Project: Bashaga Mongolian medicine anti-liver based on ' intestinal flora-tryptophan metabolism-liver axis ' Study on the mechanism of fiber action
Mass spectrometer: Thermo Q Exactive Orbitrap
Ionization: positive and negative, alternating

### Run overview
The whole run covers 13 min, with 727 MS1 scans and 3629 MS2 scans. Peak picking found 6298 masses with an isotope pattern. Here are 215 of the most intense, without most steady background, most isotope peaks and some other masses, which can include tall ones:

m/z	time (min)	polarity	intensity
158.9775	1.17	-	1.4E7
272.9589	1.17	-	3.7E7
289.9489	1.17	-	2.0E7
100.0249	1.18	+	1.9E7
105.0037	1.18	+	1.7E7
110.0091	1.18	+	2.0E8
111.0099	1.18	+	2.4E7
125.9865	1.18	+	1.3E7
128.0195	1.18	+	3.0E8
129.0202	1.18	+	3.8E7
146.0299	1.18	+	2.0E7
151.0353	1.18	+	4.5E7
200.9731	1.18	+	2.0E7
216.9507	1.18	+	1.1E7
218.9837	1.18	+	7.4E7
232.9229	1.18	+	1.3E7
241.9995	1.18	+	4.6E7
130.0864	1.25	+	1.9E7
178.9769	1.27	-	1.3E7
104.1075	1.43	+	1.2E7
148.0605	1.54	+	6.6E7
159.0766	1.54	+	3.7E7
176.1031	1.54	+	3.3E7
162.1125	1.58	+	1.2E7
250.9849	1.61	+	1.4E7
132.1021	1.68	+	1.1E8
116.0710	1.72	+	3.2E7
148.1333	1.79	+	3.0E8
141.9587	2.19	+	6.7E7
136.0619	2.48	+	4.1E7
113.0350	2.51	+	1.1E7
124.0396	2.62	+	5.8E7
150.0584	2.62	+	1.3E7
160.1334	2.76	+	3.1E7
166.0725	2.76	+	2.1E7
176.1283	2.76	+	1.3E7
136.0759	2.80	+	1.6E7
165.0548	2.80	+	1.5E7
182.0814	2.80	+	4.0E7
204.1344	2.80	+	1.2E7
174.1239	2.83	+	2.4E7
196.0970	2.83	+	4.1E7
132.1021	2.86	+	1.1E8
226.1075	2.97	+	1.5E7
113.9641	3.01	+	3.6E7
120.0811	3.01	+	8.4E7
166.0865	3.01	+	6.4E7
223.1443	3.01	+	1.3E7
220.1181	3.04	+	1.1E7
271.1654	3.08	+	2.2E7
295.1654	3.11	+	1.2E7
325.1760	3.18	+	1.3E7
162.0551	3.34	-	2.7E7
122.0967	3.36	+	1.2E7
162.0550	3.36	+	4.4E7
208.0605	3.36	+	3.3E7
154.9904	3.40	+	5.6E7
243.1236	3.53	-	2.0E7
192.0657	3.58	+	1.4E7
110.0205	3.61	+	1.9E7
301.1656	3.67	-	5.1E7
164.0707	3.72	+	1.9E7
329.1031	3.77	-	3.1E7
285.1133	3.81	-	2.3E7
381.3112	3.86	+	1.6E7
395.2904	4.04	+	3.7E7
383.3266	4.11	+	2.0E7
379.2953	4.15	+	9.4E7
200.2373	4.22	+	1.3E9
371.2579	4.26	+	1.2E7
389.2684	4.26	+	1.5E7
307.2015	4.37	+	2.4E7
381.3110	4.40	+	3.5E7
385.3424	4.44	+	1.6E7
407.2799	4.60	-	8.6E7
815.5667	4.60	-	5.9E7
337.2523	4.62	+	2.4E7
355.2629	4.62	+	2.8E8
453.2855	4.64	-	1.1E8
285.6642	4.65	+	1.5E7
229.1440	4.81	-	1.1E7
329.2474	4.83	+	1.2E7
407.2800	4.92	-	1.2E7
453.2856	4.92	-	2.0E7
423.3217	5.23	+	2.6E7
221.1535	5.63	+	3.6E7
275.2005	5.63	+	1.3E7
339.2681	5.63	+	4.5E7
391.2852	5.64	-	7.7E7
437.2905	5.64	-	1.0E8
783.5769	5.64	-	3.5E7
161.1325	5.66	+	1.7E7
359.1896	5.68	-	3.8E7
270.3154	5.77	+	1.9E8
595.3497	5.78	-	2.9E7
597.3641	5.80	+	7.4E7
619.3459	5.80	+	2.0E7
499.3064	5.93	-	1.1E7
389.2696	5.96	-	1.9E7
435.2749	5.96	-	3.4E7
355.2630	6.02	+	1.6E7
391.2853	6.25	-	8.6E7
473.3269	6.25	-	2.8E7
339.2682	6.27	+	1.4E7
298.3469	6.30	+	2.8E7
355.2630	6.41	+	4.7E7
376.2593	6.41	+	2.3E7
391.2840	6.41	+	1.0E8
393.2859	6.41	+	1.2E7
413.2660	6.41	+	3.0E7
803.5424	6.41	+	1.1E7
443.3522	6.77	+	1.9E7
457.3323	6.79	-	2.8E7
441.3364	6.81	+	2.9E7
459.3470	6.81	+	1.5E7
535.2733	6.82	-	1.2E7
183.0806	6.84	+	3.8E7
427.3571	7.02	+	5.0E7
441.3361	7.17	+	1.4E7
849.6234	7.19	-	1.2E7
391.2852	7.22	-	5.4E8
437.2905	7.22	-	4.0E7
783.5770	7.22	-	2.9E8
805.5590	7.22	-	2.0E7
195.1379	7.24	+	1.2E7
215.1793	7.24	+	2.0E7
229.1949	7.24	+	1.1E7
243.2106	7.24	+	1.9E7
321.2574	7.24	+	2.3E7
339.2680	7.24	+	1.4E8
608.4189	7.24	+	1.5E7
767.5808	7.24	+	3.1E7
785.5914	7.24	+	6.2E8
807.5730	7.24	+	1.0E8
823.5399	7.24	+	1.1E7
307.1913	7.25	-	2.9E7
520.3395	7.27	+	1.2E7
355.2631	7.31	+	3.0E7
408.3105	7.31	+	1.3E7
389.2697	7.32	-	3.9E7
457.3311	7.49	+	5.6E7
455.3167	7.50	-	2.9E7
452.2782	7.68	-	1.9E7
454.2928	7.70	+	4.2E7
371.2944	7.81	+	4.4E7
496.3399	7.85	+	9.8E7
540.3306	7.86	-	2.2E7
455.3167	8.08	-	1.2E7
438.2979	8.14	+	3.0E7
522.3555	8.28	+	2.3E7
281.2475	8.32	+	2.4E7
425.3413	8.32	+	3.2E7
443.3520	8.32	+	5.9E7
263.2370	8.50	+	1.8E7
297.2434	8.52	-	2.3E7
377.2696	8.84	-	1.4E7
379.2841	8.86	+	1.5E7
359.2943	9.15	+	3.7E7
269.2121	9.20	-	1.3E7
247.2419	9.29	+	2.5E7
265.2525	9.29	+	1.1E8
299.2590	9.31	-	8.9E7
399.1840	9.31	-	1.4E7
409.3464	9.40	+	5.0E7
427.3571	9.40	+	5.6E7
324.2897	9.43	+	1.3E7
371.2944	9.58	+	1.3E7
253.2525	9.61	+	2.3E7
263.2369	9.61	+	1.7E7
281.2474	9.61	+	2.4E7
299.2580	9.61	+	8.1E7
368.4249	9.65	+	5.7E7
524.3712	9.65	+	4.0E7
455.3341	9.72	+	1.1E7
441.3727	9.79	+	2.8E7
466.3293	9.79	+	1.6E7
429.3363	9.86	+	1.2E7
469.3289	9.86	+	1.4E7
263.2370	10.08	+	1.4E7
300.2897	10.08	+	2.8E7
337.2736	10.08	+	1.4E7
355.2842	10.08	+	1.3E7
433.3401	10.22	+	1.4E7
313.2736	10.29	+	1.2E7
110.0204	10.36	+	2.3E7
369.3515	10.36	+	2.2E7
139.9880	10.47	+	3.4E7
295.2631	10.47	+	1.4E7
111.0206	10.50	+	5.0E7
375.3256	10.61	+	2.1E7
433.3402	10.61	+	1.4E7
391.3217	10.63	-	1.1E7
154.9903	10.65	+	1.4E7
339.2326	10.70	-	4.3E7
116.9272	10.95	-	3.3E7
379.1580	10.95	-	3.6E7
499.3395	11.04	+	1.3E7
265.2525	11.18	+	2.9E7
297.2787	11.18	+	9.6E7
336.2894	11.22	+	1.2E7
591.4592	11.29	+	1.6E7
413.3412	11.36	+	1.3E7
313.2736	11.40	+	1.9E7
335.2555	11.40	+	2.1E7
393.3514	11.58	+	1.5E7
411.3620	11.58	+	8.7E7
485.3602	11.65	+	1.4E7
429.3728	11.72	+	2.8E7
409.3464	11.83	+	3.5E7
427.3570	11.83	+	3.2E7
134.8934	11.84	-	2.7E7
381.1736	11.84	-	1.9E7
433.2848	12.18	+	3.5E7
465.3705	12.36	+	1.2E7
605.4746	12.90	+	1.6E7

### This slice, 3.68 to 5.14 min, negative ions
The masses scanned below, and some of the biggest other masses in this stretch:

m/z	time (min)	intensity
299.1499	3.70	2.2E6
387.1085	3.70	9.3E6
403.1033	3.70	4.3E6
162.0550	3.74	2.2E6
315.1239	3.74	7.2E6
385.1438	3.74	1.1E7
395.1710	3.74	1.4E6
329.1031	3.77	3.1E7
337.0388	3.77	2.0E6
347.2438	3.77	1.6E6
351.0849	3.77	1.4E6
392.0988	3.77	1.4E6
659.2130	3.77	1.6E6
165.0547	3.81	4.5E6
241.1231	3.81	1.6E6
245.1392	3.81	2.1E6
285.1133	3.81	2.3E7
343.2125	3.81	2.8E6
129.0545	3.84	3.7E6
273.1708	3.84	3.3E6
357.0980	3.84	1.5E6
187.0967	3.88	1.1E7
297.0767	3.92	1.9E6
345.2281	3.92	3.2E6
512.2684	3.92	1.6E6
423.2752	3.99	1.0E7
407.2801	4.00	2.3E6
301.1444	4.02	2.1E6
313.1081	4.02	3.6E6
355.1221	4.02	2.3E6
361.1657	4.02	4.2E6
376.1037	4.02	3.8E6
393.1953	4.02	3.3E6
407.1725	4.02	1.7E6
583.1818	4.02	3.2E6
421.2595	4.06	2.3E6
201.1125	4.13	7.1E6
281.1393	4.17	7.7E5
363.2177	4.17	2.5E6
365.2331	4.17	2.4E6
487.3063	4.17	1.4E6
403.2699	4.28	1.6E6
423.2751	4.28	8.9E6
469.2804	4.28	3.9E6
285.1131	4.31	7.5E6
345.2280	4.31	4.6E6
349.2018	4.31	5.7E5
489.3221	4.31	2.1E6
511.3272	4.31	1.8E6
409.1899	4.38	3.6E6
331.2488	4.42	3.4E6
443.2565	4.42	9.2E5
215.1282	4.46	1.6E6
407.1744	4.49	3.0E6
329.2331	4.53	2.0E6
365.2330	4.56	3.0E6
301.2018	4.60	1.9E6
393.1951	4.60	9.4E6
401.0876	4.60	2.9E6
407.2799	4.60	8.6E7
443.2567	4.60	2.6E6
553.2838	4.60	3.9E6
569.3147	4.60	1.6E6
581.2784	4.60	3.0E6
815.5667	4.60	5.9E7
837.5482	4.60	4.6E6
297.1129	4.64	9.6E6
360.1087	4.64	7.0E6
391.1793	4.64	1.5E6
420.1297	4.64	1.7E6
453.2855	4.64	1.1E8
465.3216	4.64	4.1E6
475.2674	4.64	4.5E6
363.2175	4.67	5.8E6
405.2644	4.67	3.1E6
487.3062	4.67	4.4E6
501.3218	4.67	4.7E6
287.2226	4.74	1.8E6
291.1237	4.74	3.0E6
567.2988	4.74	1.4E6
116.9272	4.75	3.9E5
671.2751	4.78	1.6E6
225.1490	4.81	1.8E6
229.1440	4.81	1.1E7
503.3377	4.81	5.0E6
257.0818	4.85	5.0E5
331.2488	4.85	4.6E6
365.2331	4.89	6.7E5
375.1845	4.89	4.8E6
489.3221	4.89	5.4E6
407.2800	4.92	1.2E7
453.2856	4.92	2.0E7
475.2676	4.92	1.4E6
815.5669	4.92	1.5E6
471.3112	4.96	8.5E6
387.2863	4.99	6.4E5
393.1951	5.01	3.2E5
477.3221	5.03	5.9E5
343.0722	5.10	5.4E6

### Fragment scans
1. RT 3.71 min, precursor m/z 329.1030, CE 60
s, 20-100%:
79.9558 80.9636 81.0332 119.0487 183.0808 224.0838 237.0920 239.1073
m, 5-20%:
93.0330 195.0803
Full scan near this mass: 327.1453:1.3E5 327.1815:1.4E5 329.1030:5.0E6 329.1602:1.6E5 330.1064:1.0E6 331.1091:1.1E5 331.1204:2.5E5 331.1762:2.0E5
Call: Ion formula probably C18H17O6-. This scan alone may not settle the call.

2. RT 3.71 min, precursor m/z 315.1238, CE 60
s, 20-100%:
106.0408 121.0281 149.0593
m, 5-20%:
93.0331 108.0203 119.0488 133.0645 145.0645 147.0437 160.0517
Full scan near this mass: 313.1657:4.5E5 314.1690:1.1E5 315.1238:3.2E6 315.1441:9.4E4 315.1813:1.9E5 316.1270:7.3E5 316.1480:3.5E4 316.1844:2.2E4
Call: Ion formula probably C18H19O5-.

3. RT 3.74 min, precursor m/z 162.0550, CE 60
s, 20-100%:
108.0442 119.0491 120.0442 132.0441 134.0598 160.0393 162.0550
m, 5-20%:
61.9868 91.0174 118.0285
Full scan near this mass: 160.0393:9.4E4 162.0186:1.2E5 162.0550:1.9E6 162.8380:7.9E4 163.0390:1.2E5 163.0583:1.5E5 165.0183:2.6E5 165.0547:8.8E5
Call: Mass differences fit CO to 134.0598, CH2O to 132.0441, C2H2O to 120.0442, HNCO to 119.0491. No formula scored well. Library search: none.

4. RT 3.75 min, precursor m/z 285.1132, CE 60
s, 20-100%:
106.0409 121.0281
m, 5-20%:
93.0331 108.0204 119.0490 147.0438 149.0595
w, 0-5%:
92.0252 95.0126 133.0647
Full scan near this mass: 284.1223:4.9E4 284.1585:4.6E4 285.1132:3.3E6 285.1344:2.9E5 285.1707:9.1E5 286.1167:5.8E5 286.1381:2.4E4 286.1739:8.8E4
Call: Ion formula probably C17H17O4-.

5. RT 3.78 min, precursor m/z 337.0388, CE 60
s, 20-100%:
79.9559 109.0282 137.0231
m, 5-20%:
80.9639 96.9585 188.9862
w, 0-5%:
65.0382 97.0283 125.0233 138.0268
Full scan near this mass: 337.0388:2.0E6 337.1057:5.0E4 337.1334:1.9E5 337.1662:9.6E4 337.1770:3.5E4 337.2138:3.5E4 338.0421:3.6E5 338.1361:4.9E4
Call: Ion C15H13O7S-, likely [M-H]- of C15H14O7S; structure open.

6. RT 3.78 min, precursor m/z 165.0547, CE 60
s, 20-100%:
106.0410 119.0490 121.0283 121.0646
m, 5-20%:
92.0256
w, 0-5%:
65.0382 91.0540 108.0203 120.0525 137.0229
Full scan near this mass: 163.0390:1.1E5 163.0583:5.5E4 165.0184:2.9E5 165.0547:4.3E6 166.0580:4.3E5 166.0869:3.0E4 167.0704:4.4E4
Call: The ion is C9H9O3-.

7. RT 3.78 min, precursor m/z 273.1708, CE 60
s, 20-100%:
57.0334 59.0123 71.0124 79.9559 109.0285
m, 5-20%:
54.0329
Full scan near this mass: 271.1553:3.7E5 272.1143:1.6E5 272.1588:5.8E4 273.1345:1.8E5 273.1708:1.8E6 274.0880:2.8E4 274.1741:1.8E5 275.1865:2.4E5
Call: The ion is C14H25O5-. This scan alone may not settle the call. Much of the strong signal is not assigned to this ion.

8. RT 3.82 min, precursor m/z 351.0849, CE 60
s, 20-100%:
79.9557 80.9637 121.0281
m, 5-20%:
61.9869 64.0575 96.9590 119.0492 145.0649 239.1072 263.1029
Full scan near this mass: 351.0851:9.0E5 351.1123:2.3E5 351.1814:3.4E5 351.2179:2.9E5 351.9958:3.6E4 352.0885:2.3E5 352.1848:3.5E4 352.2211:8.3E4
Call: Appears at about the same time as scan 1, and the two masses fit one molecule, C18H18O6, as [M-H]- there and [M+Na-2H]- here. The ion is then C18H16NaO6-.

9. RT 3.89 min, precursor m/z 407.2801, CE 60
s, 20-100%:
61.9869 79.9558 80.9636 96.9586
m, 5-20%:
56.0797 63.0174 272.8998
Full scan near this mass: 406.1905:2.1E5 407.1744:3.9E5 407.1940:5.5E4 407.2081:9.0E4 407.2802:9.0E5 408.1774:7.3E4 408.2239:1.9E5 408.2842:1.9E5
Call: Ion formula probably C24H39O5-. This scan alone may not settle the call. Much of the strong signal is not assigned to this ion.

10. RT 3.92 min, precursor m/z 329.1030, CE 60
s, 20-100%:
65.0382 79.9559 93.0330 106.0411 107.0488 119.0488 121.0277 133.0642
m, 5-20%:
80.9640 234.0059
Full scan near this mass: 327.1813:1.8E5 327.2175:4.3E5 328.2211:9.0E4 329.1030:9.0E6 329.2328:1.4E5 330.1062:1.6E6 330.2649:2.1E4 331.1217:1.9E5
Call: Ion formula probably C18H17O6-. Much of the strong signal is not assigned to this ion.

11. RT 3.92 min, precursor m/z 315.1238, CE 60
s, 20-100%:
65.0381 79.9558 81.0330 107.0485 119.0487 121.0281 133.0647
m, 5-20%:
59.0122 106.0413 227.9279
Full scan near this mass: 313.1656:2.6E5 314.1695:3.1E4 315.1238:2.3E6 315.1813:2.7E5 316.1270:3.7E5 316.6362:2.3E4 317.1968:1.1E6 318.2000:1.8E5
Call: The ion is C18H19O5-. Much of the strong signal is not assigned to this ion.

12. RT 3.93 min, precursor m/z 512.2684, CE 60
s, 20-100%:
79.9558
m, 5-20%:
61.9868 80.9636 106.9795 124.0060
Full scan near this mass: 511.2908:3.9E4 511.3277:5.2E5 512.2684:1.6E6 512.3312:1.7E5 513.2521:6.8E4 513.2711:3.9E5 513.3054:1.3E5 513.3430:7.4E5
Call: Ion formula probably C26H42NO7S-. The call may need more than this one scan. Much of the strong signal is not assigned to this ion.

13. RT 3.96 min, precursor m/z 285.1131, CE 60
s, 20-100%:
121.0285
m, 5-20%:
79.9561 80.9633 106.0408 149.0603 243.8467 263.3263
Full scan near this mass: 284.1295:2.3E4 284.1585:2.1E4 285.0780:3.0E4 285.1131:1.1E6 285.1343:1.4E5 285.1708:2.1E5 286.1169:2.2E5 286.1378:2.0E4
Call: Ion formula probably C17H17O4-.

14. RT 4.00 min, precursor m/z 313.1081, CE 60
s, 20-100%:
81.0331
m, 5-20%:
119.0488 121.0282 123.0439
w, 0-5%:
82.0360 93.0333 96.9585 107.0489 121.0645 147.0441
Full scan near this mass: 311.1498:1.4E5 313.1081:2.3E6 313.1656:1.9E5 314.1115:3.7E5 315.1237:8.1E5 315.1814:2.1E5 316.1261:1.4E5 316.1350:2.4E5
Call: The ion is C18H17O5-.

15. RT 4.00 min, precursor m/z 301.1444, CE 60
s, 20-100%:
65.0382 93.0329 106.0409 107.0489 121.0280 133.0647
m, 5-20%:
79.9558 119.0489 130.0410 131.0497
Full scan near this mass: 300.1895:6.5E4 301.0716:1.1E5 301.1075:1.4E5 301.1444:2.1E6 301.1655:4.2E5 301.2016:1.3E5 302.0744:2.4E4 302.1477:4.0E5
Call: Likely Enterodiol, OCC(Cc1cccc(O)c1)C(CO)Cc1cccc(O)c1 (C18H22O4, [M-H]-).

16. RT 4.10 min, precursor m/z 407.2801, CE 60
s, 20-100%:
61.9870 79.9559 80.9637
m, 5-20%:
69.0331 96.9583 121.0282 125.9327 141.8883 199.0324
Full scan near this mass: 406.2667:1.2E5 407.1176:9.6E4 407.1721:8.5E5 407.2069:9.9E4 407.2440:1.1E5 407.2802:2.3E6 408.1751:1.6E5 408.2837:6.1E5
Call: Ion formula probably C24H39O5-. This scan alone may not settle the call. Much of the strong signal is not assigned to this ion.

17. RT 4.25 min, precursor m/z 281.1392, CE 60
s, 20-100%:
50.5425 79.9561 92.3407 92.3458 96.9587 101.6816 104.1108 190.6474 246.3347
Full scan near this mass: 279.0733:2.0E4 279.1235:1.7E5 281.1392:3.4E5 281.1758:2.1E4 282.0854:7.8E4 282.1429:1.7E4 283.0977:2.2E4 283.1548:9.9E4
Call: Ion formula probably C15H21O5-. Much of the strong signal is not assigned to this ion.

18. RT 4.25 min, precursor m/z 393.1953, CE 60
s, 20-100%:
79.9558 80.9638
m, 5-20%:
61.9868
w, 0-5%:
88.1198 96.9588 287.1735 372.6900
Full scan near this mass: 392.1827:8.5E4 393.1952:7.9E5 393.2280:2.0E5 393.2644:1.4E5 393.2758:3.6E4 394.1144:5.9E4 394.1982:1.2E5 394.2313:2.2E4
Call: Ion formula probably C18H33O7S-. This scan alone may not settle the call. Much of the strong signal is not assigned to this ion.

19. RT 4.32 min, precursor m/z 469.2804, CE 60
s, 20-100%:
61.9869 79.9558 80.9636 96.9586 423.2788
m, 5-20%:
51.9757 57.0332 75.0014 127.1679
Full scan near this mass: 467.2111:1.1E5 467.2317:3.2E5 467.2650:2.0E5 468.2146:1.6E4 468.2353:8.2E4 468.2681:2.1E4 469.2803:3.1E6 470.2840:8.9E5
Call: Ion formula probably C25H41O8-. This ion alone may not settle the call. Much of the strong signal is not assigned to this ion.

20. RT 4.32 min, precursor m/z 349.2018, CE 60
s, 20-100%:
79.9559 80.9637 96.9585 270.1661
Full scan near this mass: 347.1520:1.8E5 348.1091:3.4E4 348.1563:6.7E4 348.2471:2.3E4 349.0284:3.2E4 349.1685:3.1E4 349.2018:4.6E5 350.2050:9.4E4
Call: The ion is C20H29O5-. Much of the strong signal is not assigned to this ion.

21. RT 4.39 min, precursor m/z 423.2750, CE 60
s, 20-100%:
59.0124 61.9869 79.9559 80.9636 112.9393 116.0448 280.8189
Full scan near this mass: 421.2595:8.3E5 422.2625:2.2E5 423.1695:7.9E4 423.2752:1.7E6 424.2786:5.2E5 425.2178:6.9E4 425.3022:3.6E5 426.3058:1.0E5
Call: Ion formula probably C24H39O6-. This scan alone may not settle the call. Much of the strong signal is not assigned to this ion.

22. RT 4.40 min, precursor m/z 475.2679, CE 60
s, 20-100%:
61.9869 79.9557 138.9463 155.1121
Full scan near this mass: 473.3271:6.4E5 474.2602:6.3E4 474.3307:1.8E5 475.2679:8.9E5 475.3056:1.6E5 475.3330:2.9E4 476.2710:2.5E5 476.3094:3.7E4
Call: Ion formula probably C25H40NaO7-. This ion alone may not settle the call. Much of the strong signal is not assigned to this ion.

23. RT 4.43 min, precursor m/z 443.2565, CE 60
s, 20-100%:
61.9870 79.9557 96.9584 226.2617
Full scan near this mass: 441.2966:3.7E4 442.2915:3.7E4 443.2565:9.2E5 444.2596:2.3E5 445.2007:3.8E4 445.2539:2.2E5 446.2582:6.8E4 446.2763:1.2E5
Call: Ion formula probably C24H40ClO5-. This ion alone may not settle the call. Much of the strong signal is not assigned to this ion.

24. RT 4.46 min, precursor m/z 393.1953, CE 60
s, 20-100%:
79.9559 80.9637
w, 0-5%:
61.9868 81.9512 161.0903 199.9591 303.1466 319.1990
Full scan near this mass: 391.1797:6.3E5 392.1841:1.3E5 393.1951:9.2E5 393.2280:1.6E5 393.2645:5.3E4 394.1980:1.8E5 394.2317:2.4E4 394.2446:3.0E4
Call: Ion formula probably C18H33O7S-. This scan alone may not settle the call.

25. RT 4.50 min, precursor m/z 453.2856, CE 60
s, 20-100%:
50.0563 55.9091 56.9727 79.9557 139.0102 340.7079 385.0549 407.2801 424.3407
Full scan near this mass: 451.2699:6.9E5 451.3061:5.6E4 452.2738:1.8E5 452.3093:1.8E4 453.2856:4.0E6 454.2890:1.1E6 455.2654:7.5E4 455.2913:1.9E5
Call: The ion is C25H41O7-. Much of the strong signal is not assigned to this ion.

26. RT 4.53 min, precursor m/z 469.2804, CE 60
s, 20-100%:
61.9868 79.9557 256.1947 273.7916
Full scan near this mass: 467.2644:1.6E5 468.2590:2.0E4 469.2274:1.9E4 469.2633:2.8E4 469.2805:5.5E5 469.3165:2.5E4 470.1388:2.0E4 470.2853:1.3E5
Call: Ion formula probably C25H41O8-. This ion alone may not settle the call. Much of the strong signal is not assigned to this ion.

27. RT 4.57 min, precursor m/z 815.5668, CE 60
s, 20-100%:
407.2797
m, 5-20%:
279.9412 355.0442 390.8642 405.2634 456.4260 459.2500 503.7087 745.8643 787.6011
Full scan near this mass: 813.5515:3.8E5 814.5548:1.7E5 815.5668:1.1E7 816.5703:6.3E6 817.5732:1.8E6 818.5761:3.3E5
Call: Comes out with scan 25, and together they fit one molecule, C24H40O5, as [M+HCOO]- there and [2M-H]- here. The ion is then C48H79O10-.

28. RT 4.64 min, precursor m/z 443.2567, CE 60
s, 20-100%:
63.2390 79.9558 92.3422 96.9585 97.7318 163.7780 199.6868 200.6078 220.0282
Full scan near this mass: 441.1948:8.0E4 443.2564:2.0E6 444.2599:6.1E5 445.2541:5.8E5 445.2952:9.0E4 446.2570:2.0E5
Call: Appears at about the same time as scan 25, and the two masses fit one molecule, C24H40O5, as [M+HCOO]- there and [M+Cl]- here. The ion is then C24H40ClO5-.

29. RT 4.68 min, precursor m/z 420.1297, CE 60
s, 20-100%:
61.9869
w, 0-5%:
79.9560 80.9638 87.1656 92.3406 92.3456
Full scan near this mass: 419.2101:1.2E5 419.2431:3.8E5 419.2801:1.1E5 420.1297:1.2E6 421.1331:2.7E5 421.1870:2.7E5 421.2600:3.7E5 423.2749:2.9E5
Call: Ion formula probably C20H22NO9-. This ion alone may not settle the call.

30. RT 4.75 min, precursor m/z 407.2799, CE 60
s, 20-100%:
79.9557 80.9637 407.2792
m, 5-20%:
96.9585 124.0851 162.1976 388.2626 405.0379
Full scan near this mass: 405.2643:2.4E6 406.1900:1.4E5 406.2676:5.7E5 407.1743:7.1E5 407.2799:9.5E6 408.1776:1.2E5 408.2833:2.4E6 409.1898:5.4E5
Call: This mass peaks at the same time as that of scan 25, and the two masses fit one molecule, C24H40O5, as [M+HCOO]- there and [M-H]- here. So this ion is probably C24H39O5-.

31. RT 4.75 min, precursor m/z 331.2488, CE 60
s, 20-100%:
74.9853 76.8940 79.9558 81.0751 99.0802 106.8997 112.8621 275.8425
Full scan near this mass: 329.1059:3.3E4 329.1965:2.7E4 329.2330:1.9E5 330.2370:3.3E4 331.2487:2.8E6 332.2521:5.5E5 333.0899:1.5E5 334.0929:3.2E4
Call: Ion C18H35O5-, likely [M-H]- of C18H36O5; structure open. Much of the strong signal is not assigned to this ion.

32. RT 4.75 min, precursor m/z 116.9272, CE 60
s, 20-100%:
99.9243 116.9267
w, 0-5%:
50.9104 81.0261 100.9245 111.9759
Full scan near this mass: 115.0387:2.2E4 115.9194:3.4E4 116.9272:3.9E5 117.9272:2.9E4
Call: Reads as inorganic or metal-containing ion.

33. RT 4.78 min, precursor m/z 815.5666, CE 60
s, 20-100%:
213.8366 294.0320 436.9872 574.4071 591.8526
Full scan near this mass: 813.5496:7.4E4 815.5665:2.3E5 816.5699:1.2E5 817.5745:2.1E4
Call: This mass peaks at the same time as that of scan 25, and the two masses fit one molecule, C24H40O5, as [M+HCOO]- there and [2M-H]- here. The ion is then C48H79O10-.

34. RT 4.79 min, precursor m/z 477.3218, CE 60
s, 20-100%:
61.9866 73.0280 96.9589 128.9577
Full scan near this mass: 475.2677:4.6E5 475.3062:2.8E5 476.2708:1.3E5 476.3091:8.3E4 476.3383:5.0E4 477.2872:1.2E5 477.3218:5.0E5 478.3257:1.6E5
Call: Ion formula probably C28H45O6-. Much of the strong signal is not assigned to this ion.

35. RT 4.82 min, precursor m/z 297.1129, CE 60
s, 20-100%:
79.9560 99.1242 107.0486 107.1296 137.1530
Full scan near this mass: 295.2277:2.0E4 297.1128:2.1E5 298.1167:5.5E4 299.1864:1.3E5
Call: Ion formula probably C18H17O4-. This scan alone may not settle the call. Much of the strong signal is not assigned to this ion.

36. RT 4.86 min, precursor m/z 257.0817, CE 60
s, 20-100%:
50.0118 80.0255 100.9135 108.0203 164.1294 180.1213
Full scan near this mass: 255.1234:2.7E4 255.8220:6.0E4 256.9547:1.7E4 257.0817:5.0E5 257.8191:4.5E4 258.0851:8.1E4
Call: Ion C15H13O4-, likely [M-H]- of C15H14O4; structure open. Much of the strong signal is not assigned to this ion.

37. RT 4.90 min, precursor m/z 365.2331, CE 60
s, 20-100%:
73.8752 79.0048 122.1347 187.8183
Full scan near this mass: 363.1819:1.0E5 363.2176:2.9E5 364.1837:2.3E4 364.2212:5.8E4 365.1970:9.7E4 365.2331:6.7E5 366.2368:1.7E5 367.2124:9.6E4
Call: The ion is C21H33O5-. Much of the strong signal is not assigned to this ion.

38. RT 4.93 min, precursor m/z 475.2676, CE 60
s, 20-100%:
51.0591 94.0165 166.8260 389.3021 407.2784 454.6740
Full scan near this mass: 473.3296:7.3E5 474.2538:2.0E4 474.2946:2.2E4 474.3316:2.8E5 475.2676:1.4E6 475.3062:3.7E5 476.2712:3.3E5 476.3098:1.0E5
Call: The ion is C25H40NaO7-. This ion alone may not settle the call. Much of the strong signal is not assigned to this ion.

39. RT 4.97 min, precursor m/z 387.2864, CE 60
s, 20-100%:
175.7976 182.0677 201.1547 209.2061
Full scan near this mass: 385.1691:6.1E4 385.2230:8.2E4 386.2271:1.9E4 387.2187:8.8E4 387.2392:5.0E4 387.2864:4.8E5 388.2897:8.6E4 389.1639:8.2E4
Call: Ion formula probably C20H39N2O5-. Much of the strong signal is not assigned to this ion.

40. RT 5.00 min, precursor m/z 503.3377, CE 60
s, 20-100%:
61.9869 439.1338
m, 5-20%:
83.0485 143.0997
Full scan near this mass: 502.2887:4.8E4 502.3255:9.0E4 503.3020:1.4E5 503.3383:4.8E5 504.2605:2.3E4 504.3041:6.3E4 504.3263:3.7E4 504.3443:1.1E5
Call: Ion formula probably C30H47O6-. This scan alone may not settle the call. Much of the strong signal is not assigned to this ion.

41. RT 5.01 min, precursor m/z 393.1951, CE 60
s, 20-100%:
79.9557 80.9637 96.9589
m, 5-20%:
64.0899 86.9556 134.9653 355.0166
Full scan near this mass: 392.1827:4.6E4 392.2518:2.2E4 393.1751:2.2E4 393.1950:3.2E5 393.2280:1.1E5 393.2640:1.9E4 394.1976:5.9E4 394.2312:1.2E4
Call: Ion formula probably C18H33O7S-. This ion alone may not settle the call. Much of the strong signal is not assigned to this ion.

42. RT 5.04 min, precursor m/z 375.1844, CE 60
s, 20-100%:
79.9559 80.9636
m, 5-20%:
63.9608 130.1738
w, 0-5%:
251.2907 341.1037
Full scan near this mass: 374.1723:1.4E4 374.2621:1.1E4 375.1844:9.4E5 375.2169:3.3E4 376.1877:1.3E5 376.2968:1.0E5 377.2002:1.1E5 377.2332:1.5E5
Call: Ion formula probably C18H31O6S-. This scan alone may not settle the call. Much of the strong signal is not assigned to this ion.

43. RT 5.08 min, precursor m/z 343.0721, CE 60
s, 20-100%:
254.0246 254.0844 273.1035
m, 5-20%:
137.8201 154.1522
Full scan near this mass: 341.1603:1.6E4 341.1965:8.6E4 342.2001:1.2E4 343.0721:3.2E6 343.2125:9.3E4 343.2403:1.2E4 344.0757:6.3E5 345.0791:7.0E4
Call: Ion formula probably C20H11N2O4-.

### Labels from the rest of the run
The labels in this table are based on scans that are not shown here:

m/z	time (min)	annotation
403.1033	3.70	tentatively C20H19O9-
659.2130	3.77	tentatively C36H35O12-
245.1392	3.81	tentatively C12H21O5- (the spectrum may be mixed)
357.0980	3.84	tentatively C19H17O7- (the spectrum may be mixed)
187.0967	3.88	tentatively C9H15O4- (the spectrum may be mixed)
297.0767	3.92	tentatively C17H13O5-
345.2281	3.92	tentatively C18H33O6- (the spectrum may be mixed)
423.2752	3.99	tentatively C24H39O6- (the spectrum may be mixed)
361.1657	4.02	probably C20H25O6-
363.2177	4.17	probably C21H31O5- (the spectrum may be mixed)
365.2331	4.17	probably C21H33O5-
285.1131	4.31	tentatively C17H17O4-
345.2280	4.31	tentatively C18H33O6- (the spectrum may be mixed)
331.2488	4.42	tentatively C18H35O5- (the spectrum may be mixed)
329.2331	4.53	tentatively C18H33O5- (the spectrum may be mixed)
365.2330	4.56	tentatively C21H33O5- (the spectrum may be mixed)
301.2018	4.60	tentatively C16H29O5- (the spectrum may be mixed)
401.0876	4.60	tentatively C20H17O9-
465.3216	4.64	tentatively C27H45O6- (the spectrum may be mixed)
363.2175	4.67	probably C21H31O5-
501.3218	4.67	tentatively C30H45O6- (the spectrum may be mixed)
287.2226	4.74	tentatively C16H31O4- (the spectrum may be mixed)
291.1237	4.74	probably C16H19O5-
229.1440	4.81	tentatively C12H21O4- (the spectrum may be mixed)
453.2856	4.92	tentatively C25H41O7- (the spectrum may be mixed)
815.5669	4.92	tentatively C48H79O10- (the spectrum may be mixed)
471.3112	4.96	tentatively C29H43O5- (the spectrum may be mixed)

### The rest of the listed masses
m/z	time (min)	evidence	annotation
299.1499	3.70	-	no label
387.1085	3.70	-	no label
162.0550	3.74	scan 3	no label
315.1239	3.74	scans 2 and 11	tentatively C18H19O5-
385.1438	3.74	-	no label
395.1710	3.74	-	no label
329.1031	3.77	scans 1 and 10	tentatively C18H17O6-, which with 392.0988 and 351.0849 fits [M-H]- of C18H18O6
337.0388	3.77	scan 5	probably C15H14O7S [M-H]-
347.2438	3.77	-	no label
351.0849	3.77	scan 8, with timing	probably [M+Na-2H]- of the molecule that gives 329.1031 (tentatively C18H18O6)
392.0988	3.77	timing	probably [M+NO3]- of the molecule that gives 329.1031 (tentatively C18H18O6)
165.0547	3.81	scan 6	probably C9H9O3-
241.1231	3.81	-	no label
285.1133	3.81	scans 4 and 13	tentatively C17H17O4-
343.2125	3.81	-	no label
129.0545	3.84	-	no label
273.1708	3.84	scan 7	probably C14H25O5- (the spectrum may be mixed)
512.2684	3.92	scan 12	tentatively C26H42NO7S- (the spectrum may be mixed)
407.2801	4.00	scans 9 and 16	tentatively C24H39O5- (the spectrum may be mixed)
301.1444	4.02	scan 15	likely Enterodiol, C18H22O4 [M-H]-
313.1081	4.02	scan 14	probably C18H17O5-
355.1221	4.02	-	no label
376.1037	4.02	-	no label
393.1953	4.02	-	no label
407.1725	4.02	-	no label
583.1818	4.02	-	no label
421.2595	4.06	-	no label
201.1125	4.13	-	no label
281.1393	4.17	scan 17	tentatively C15H21O5- (the spectrum may be mixed)
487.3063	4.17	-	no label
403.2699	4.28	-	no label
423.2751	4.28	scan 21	tentatively C24H39O6- (the spectrum may be mixed)
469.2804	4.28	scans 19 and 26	tentatively C25H41O8- (the spectrum may be mixed)
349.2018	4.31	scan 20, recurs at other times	probably C20H29O5- (the spectrum may be mixed) (perhaps background, or a peak's tail)
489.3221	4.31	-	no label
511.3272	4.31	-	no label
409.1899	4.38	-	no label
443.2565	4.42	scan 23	tentatively C24H40ClO5- (the spectrum may be mixed)
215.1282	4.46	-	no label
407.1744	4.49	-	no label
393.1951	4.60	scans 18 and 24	tentatively C18H33O7S- (the spectrum may be mixed)
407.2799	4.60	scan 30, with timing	probably [M-H]- of the molecule that gives 453.2855 (C24H40O5)
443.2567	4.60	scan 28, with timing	probably [M+Cl]- of the molecule that gives 453.2855 (C24H40O5)
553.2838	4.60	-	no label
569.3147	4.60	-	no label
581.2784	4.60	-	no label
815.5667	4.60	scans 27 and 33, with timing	probably [2M-H]- of the molecule that gives 453.2855 (C24H40O5)
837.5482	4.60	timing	probably [2M+Na-2H]- of the molecule that gives 453.2855 (C24H40O5)
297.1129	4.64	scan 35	tentatively C18H17O4- (the spectrum may be mixed)
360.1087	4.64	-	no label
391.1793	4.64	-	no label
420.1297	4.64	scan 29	tentatively C20H22NO9-
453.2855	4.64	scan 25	probably C25H41O7- (the spectrum may be mixed), which with 407.2799, 443.2567, 475.2674, 815.5667 and 837.5482 fits [M+HCOO]- of C24H40O5
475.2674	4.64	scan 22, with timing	probably [M-H+HCOONa]- of the molecule that gives 453.2855 (C24H40O5)
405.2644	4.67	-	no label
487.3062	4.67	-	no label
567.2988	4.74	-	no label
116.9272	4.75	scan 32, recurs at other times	probably an inorganic or metal-containing ion (perhaps background, or a peak's tail)
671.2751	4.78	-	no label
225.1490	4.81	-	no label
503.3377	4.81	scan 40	tentatively C30H47O6- (the spectrum may be mixed)
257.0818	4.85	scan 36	probably C15H14O4 [M-H]- (the spectrum may be mixed)
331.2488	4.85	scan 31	probably C18H36O5 [M-H]- (the spectrum may be mixed)
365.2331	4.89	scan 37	probably C21H33O5- (the spectrum may be mixed)
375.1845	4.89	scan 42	tentatively C18H31O6S- (the spectrum may be mixed)
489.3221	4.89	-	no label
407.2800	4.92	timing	probably [M-H]- of the molecule that gives 453.2856 (tentatively C24H40O5)
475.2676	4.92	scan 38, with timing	probably [M-H+HCOONa]- of the molecule that gives 453.2856 (tentatively C24H40O5)
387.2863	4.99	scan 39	tentatively C20H39N2O5- (the spectrum may be mixed)
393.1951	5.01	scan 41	tentatively C18H33O7S- (the spectrum may be mixed)
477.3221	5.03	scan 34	tentatively C28H45O6- (the spectrum may be mixed)
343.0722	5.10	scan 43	tentatively C20H11N2O4-

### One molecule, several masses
- At 3.77 min, 3 masses probably come from one molecule, C18H18O6: 329.1031 [M-H]-, 392.0988 [M+NO3]- and 351.0849 [M+Na-2H]-.
- At 4.64 min, 6 masses probably come from one molecule, C24H40O5: 453.2855 [M+HCOO]-, 407.2799 [M-H]-, 443.2567 [M+Cl]-, 475.2674 [M-H+HCOONa]-, 815.5667 [2M-H]- and 837.5482 [2M+Na-2H]-.
- At 4.92 min, 3 masses probably come from one molecule, C24H40O5: 453.2856 [M+HCOO]-, 407.2800 [M-H]- and 475.2676 [M-H+HCOONa]-.